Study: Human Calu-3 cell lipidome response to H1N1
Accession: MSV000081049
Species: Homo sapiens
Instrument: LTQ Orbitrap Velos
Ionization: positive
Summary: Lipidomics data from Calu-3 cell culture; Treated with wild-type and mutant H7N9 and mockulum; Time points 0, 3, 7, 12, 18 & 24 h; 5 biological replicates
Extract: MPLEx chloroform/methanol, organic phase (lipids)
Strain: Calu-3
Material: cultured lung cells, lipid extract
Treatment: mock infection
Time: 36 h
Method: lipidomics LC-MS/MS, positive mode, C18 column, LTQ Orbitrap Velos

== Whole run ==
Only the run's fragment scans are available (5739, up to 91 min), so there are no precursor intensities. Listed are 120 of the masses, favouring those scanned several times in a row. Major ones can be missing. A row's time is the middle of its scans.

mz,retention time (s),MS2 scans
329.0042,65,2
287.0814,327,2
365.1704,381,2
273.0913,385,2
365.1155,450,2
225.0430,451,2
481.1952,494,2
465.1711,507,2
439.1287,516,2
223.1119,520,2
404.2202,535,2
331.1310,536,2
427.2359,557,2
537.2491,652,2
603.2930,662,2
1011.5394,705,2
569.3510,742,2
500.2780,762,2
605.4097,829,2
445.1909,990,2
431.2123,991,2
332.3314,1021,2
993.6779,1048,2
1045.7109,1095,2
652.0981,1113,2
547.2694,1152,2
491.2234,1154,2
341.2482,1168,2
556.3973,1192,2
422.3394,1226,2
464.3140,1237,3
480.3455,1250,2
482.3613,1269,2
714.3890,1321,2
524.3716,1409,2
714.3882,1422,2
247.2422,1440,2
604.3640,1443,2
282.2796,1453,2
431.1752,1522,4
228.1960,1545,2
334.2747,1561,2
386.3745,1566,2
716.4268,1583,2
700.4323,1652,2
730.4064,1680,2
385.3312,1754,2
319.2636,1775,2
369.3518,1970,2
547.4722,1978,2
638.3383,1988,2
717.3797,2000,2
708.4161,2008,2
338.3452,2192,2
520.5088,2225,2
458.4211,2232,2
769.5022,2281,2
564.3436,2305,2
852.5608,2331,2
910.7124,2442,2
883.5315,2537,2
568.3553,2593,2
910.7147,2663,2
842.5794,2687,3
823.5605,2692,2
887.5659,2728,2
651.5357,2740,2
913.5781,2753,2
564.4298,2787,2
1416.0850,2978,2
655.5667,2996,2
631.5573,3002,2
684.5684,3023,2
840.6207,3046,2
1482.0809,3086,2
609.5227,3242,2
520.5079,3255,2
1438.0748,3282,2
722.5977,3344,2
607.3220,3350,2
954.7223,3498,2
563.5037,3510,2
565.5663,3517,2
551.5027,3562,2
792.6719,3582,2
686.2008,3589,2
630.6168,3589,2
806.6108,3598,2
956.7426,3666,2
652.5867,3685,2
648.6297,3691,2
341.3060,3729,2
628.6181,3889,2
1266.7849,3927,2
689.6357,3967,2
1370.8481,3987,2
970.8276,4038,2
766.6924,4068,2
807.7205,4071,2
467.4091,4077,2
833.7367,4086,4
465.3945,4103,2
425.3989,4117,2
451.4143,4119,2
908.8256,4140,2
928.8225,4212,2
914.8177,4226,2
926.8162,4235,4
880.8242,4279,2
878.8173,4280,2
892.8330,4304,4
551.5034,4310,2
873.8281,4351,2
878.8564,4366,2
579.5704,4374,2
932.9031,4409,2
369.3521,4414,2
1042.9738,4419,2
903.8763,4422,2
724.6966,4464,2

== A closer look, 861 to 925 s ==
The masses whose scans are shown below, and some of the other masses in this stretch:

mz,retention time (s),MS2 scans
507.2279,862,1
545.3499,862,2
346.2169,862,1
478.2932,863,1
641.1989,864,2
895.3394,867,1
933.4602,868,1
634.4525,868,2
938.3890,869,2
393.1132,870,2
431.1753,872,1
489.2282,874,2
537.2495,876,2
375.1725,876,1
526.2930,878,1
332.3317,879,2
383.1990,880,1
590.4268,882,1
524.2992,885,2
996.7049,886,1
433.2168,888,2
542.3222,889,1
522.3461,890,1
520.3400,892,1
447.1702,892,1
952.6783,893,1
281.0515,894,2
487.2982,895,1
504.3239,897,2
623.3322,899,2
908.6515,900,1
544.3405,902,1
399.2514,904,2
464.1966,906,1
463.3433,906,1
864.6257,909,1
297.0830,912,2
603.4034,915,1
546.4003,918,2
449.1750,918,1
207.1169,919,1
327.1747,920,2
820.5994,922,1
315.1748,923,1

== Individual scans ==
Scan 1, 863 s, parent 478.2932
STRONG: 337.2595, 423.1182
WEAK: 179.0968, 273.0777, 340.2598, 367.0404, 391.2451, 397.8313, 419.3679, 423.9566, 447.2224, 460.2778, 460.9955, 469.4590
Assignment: Ion formula probably C23H45NO7P+. This scan alone may not settle the call.

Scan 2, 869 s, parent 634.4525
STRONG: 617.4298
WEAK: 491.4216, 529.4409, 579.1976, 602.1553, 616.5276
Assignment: The ion is C33H64NO10+. This scan alone may not settle the call.

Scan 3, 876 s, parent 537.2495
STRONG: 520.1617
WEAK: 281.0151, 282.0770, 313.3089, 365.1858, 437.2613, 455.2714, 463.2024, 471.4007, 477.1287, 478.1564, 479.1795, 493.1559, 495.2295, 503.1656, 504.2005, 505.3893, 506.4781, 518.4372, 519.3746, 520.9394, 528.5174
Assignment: Likely siloxane background ion. This scan alone may not settle the call. (p = 0.93)

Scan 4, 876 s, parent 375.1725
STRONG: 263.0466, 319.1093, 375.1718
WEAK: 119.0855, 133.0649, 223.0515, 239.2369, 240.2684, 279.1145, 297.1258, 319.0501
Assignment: Precursor loses C4H8 to 319.1093. Tentative formulas, best first: C21H28O4P+ 0.60; C22H28ClO3+ 0.16. Top candidate: [M+H]+ of C21H27O4P. Assuming C21H28O4P+: fragments: 319.1093 C17H20O4P+, 263.0466 C13H12O4P+, 223.0515 C11H12O3P+, 133.0649 C9H9O+. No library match.

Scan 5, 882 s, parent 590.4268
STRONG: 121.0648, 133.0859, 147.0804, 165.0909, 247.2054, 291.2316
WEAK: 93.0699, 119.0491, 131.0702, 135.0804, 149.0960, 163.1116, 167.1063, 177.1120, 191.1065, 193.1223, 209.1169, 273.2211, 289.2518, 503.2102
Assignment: Tentatively CCCCCCCCCc1ccc(OCCOCCOCCOCCOCCOCCOCCOCCO)cc1 or a related isomer (C31H56O9, [M+NH4]+). (p = 0.52).
Structure candidates for C31H56O9 [M+NH4]+, most likely first: 0.32 CCCCCCCCCc1ccc(OCCOCCOCCOCCOCCOCCOCCOCCO)cc1; 0.06 CCCCCCC(C)(C)c1ccc(OCCOCCOCCOCCOCCOCCOCCOCCO)cc1; 0.04 CCC(C)CCC(CC)c1ccc(OCCOCCOCCOCCOCCOCCOCCOCCO)cc1; 0.04 CCCCC(CCCC)c1ccc(OCCOCCOCCOCCOCCOCCOCCOCCO)cc1; 0.03 CCCCCC(C)(CC)c1ccc(OCCOCCOCCOCCOCCOCCOCCOCCO)cc1; 0.51 not listed
Annotated peaks: 121.0648 C8H9O+; 135.0804 C9H11O+; 147.0804 C10H11O+; 149.0960 C10H13O+; 163.1116 C11H15O+; 165.0909 C10H13O2+; 209.1169 C12H17O3+; 247.2054 C17H27O+; 291.2316 C19H31O2+

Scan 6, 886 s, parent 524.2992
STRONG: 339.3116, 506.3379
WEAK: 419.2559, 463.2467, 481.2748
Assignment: The ion is C24H47NO9P+. This scan alone may not settle the call. Much of the strong signal is not assigned to this ion.

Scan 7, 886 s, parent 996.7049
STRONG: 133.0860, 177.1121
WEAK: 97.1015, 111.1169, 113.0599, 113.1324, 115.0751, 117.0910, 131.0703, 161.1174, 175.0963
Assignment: Fragments with one fitting formula: 133.0860 C6H13O3+, 131.0703 C6H11O3+, 117.0910 C6H13O2+. Possible markers: 133.0860 (polyethylene glycol unit). No confident formula. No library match.

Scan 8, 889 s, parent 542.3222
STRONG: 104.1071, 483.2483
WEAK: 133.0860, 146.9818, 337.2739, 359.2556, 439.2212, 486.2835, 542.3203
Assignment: Ion C26H50NNaO7P+, likely [M+Na]+ of C26H50NO7P; structure open. (p = 0.96). Likely class: Glycerophospholipids.
Annotated peaks: 104.1071 C5H14NO+; 146.9818 C2H5NaO4P+; 337.2739 C21H37O3+; 483.2483 C23H41NaO7P+ (loss of C3H9N); 542.3203 C26H50NNaO7P+ precursor

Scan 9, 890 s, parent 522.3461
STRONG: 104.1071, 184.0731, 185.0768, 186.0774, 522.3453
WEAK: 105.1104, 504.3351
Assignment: A weak lead: LPC 18:2, C26H50NO7P, [M+H]+. The selected precursor is its M+2 isotope peak. (p = 0.69)

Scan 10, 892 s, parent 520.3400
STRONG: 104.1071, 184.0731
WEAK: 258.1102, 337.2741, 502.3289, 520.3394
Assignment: Elutes with scan 8, and the two masses fit one molecule, C26H50NO7P, as [M+Na]+ there and [M+H]+ here. Lipid: LPC 18:2 (C26H50NO7P, [M+H]+). The chain is known only by its carbons and double bonds.
Annotated peaks: 104.1071 C5H14NO+; 184.0731 C5H15NO4P+; 502.3289 C26H49NO6P+ (loss of H2O); 520.3394 C26H51NO7P+ precursor

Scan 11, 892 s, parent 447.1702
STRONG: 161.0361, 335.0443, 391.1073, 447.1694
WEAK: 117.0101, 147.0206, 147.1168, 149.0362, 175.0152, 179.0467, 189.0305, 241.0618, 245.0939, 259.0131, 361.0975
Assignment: Ion formula probably C21H27N4O5S+. This scan alone may not settle the call. (p = 0.72).
Structure candidates for C21H26N4O5S [M+H]+, most likely first: 0.30 Ersentilide, CS(=O)(=O)Nc1ccc(OCC(O)CNCCOc2ccc(-n3ccnc3)cc2)cc1; 0.70 not listed
Annotated peaks: 147.1168 C11H15+; 241.0618 C13H9N2O3+; 259.0131 C7H7N4O5S+ (loss of C14H20); 335.0443 C13H11N4O5S+ (loss of C8H16); 391.1073 C17H19N4O5S+ (loss of C4H8); 447.1694 C21H27N4O5S+ precursor

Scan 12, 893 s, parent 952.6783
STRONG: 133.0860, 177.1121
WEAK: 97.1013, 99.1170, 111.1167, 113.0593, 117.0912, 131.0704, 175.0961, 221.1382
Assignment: Ion C46H98NO18+, likely [M+NH4]+ of C46H94O18; structure open. (p = 0.72).
Structure candidates for C46H94O18 [M+NH4]+, most likely first: 0.48 CCCCCCCCCCCCOCCOCCOCCOCCOCCOCCOCCOCCOCCOCCOCCOCCOCCOCCOCCOCCOCCO; 0.52 not listed
Annotated peaks: 117.0912 C6H13O2+; 131.0704 C6H11O3+; 133.0860 C6H13O3+; 177.1121 C8H17O4+

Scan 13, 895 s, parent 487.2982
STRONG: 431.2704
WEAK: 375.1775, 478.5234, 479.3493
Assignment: Ion C29H44O4P+, likely [M+H]+ of C29H43O4P; structure open. This scan alone may not settle the call. (p = 0.86).
Structure candidates for C29H43O4P [M+H]+, most likely first: 0.43 CC(C)(C)c1cc2c(c(C(C)(C)C)c1)OP(=O)(O)Oc1c(cc(C(C)(C)C)cc1C(C)(C)C)C2; 0.03 CC(C)(C)c1ccc2c(C(C)(C)C)c1Cc1c(C(C)(C)C)ccc(c1C(C)(C)C)OP(=O)(O)O2; 0.03 COP1(=O)Oc2c(cc(C(C)(C)C)cc2C(C)(C)C)-c2cc(C(C)(C)C)cc(C(C)(C)C)c2O1; 0.03 CC(C)(C)c1cc2c(c(C(C)(C)C)c1)Cc1c(cc(C(C)(C)C)cc1C(C)(C)C)OP(=O)(O)O2; 0.48 not listed
Annotated peaks: 431.2704 C26H40O3P+ (loss of C3H4O)

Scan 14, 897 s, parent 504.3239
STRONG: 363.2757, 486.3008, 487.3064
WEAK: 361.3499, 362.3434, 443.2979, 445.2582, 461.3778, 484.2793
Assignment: Ion formula probably C29H47NO4P+. This scan alone may not settle the call. Much of the strong signal is not assigned to this ion.

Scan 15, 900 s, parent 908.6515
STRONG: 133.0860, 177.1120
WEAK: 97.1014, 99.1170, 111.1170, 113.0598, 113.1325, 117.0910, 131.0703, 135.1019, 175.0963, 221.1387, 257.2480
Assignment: Tentatively CCCCCCCCCCCCOCCOCCOCCOCCOCCOCCOCCOCCOCCOCCOCCOCCOCCOCCOCCOCCO or a related isomer (C44H90O17, [M+NH4]+). (p = 0.51). Likely class: Organooxygen compounds.
Structure candidates for C44H90O17 [M+NH4]+, most likely first: 0.35 CCCCCCCCCCCCOCCOCCOCCOCCOCCOCCOCCOCCOCCOCCOCCOCCOCCOCCOCCOCCO; 0.65 not listed
Annotated peaks: 117.0910 C6H13O2+; 131.0703 C6H11O3+; 133.0860 C6H13O3+; 175.0963 C8H15O4+; 177.1120 C8H17O4+

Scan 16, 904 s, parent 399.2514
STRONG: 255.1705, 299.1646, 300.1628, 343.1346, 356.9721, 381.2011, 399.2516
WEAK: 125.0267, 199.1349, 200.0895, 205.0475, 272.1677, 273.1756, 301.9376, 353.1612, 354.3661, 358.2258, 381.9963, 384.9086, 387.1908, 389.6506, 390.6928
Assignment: Ion formula probably C18H40O7P+.

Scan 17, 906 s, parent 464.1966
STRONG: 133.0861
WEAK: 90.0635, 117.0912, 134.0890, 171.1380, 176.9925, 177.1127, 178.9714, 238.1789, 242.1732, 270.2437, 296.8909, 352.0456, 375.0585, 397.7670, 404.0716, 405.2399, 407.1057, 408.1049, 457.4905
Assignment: Fragments with one fitting formula: 171.1380 C10H19O2+, 133.0861 C6H13O3+, 117.0912 C6H13O2+. Possible markers: 133.0861 (polyethylene glycol unit). No confident formula. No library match.

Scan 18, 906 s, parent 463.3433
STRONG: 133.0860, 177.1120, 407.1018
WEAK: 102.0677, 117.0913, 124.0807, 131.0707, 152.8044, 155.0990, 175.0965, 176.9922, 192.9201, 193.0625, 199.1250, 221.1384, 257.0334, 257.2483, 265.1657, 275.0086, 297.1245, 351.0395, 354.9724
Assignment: Fragments with one fitting formula: 133.0860 C6H13O3+, 117.0913 C6H13O2+. Possible markers: 133.0860 (polyethylene glycol unit). No confident formula. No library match.

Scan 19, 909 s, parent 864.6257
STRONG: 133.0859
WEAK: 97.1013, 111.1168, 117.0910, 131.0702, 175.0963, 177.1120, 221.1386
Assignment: Ion C42H90NO16+, likely [M+NH4]+ of C42H86O16; structure open. (p = 0.83).
Structure candidates for C42H86O16 [M+NH4]+, most likely first: 0.45 CCCCCCCCCCCCOCCOCCOCCOCCOCCOCCOCCOCCOCCOCCOCCOCCOCCOCCOCCO; 0.55 not listed
Annotated peaks: 97.1013 C7H13+; 117.0910 C6H13O2+; 131.0702 C6H11O3+; 133.0859 C6H13O3+; 175.0963 C8H15O4+; 177.1120 C8H17O4+

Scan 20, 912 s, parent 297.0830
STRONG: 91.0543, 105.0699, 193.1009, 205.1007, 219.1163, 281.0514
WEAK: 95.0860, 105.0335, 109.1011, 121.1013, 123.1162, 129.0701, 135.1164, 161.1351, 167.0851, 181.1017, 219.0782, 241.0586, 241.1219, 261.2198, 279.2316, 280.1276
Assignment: Fragments with one fitting formula: 129.0701 C10H9+, 105.0699 C8H9+, 95.0860 C7H11+, 91.0543 C7H7+. Possible markers: 91.0543 (benzyl or tropylium). No confident formula. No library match.

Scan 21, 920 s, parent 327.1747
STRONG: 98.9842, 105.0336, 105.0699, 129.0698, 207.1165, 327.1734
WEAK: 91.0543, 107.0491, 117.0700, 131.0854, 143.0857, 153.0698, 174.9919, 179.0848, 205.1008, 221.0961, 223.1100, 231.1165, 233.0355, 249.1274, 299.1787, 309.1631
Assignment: Ion C24H23O+, likely [M+H]+ of C24H22O; structure open. (p = 0.78).
Annotated peaks: 91.0543 C7H7+; 105.0336 C7H5O+; 105.0699 C8H9+; 107.0491 C7H7O+; 117.0700 C9H9+; 129.0698 C10H9+ (loss of C14H14O); 131.0854 C10H11+ (loss of C14H12O); 153.0698 C12H9+ (loss of C12H14O); 179.0848 C14H11+ (loss of C10H12O); 205.1008 C16H13+ (loss of C8H10O); 207.1165 C16H15+ (loss of C8H8O); 221.0961 C16H13O+ (loss of C8H10); 231.1165 C18H15+ (loss of C6H8O); 249.1274 C18H17O+ (loss of C6H6); 299.1787 C23H23+ (loss of CO); 309.1631 C24H21+ (loss of H2O); 327.1734 C24H23O+ precursor

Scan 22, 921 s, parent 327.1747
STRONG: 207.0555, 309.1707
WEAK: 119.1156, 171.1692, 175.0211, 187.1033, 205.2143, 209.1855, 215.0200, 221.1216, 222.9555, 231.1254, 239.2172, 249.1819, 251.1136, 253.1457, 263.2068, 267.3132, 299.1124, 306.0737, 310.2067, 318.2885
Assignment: Ion formula probably C24H23O+. This scan alone may not settle the call.

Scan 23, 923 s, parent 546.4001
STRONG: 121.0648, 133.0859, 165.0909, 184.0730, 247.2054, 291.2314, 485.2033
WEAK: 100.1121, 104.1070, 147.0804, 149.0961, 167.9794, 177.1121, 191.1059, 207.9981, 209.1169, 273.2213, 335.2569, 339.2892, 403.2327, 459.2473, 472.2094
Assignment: Tentatively CCCCCCCCCc1ccc(OCCOCCOCCOCCOCCOCCOCCO)cc1 or a related isomer (C29H52O8, [M+NH4]+). (p = 0.51).
Structure candidates for C29H52O8 [M+NH4]+, most likely first: 0.17 CCCCCCCCCc1ccc(OCCOCCOCCOCCOCCOCCOCCO)cc1; 0.17 CCCCCCC(C)(C)c1ccc(OCCOCCOCCOCCOCCOCCOCCO)cc1; 0.66 not listed
Annotated peaks: 121.0648 C8H9O+; 147.0804 C10H11O+; 149.0961 C10H13O+; 165.0909 C10H13O2+; 191.1059 C12H15O2+; 209.1169 C12H17O3+; 247.2054 C17H27O+; 273.2213 C19H29O+; 291.2314 C19H31O2+; 339.2892 C21H39O3+; 403.2327 C20H35O8+ (loss of C9H21N)

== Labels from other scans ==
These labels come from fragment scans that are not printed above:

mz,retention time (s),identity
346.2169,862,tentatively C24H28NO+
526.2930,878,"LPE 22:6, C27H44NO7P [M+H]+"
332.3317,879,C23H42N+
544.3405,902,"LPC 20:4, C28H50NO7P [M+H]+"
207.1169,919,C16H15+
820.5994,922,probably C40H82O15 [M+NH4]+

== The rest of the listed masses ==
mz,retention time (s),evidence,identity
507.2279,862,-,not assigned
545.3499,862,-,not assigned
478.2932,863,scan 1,tentatively C23H45NO7P+
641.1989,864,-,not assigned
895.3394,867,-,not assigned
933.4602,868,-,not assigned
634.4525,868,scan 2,probably C33H64NO10+
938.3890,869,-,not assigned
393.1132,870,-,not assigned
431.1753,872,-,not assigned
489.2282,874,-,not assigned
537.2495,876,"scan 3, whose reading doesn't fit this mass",not assigned
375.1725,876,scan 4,not assigned
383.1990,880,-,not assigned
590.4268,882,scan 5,"tentatively CCCCCCCCCc1ccc(OCCOCCOCCOCCOCCOCCOCCOCCO)cc1 or an isomer, C31H56O9 [M+NH4]+, usually a lab contaminant"
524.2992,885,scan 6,probably C24H47NO9P+ (the spectrum may be mixed)
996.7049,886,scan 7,not assigned
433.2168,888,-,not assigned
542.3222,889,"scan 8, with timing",probably [M+Na]+ of the molecule that gives 520.3400 (LPC 18:2)
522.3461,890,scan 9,perhaps an isotope peak of C26H51NO7P+
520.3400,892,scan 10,"LPC 18:2, C26H50NO7P [M+H]+"
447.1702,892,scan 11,tentatively C21H27N4O5S+
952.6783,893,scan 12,probably C46H94O18 [M+NH4]+
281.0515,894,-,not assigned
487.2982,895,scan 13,probably C29H43O4P [M+H]+
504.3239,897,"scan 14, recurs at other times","tentatively C29H47NO4P+ (the spectrum may be mixed) (perhaps background, or a peak's tail)"
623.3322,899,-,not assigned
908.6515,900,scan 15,"tentatively CCCCCCCCCCCCOCCOCCOCCOCCOCCOCCOCCOCCOCCOCCOCCOCCOCCOCCOCCOCCO or an isomer, C44H90O17 [M+NH4]+, usually a lab contaminant"
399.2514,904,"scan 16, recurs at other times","tentatively C18H40O7P+ (perhaps background, or a peak's tail)"
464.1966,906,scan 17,not assigned
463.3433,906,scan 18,not assigned
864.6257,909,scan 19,probably C42H86O16 [M+NH4]+
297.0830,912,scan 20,not assigned
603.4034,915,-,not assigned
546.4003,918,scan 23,"tentatively CCCCCCCCCc1ccc(OCCOCCOCCOCCOCCOCCOCCO)cc1 or an isomer, C29H52O8 [M+NH4]+, usually a lab contaminant"
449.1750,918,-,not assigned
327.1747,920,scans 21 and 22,probably C24H22O [M+H]+
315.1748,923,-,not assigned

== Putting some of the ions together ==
- At 892 s, 2 masses probably come from one molecule, LPC 18:2 (C26H50NO7P): 520.3400 [M+H]+ and 542.3222 [M+Na]+.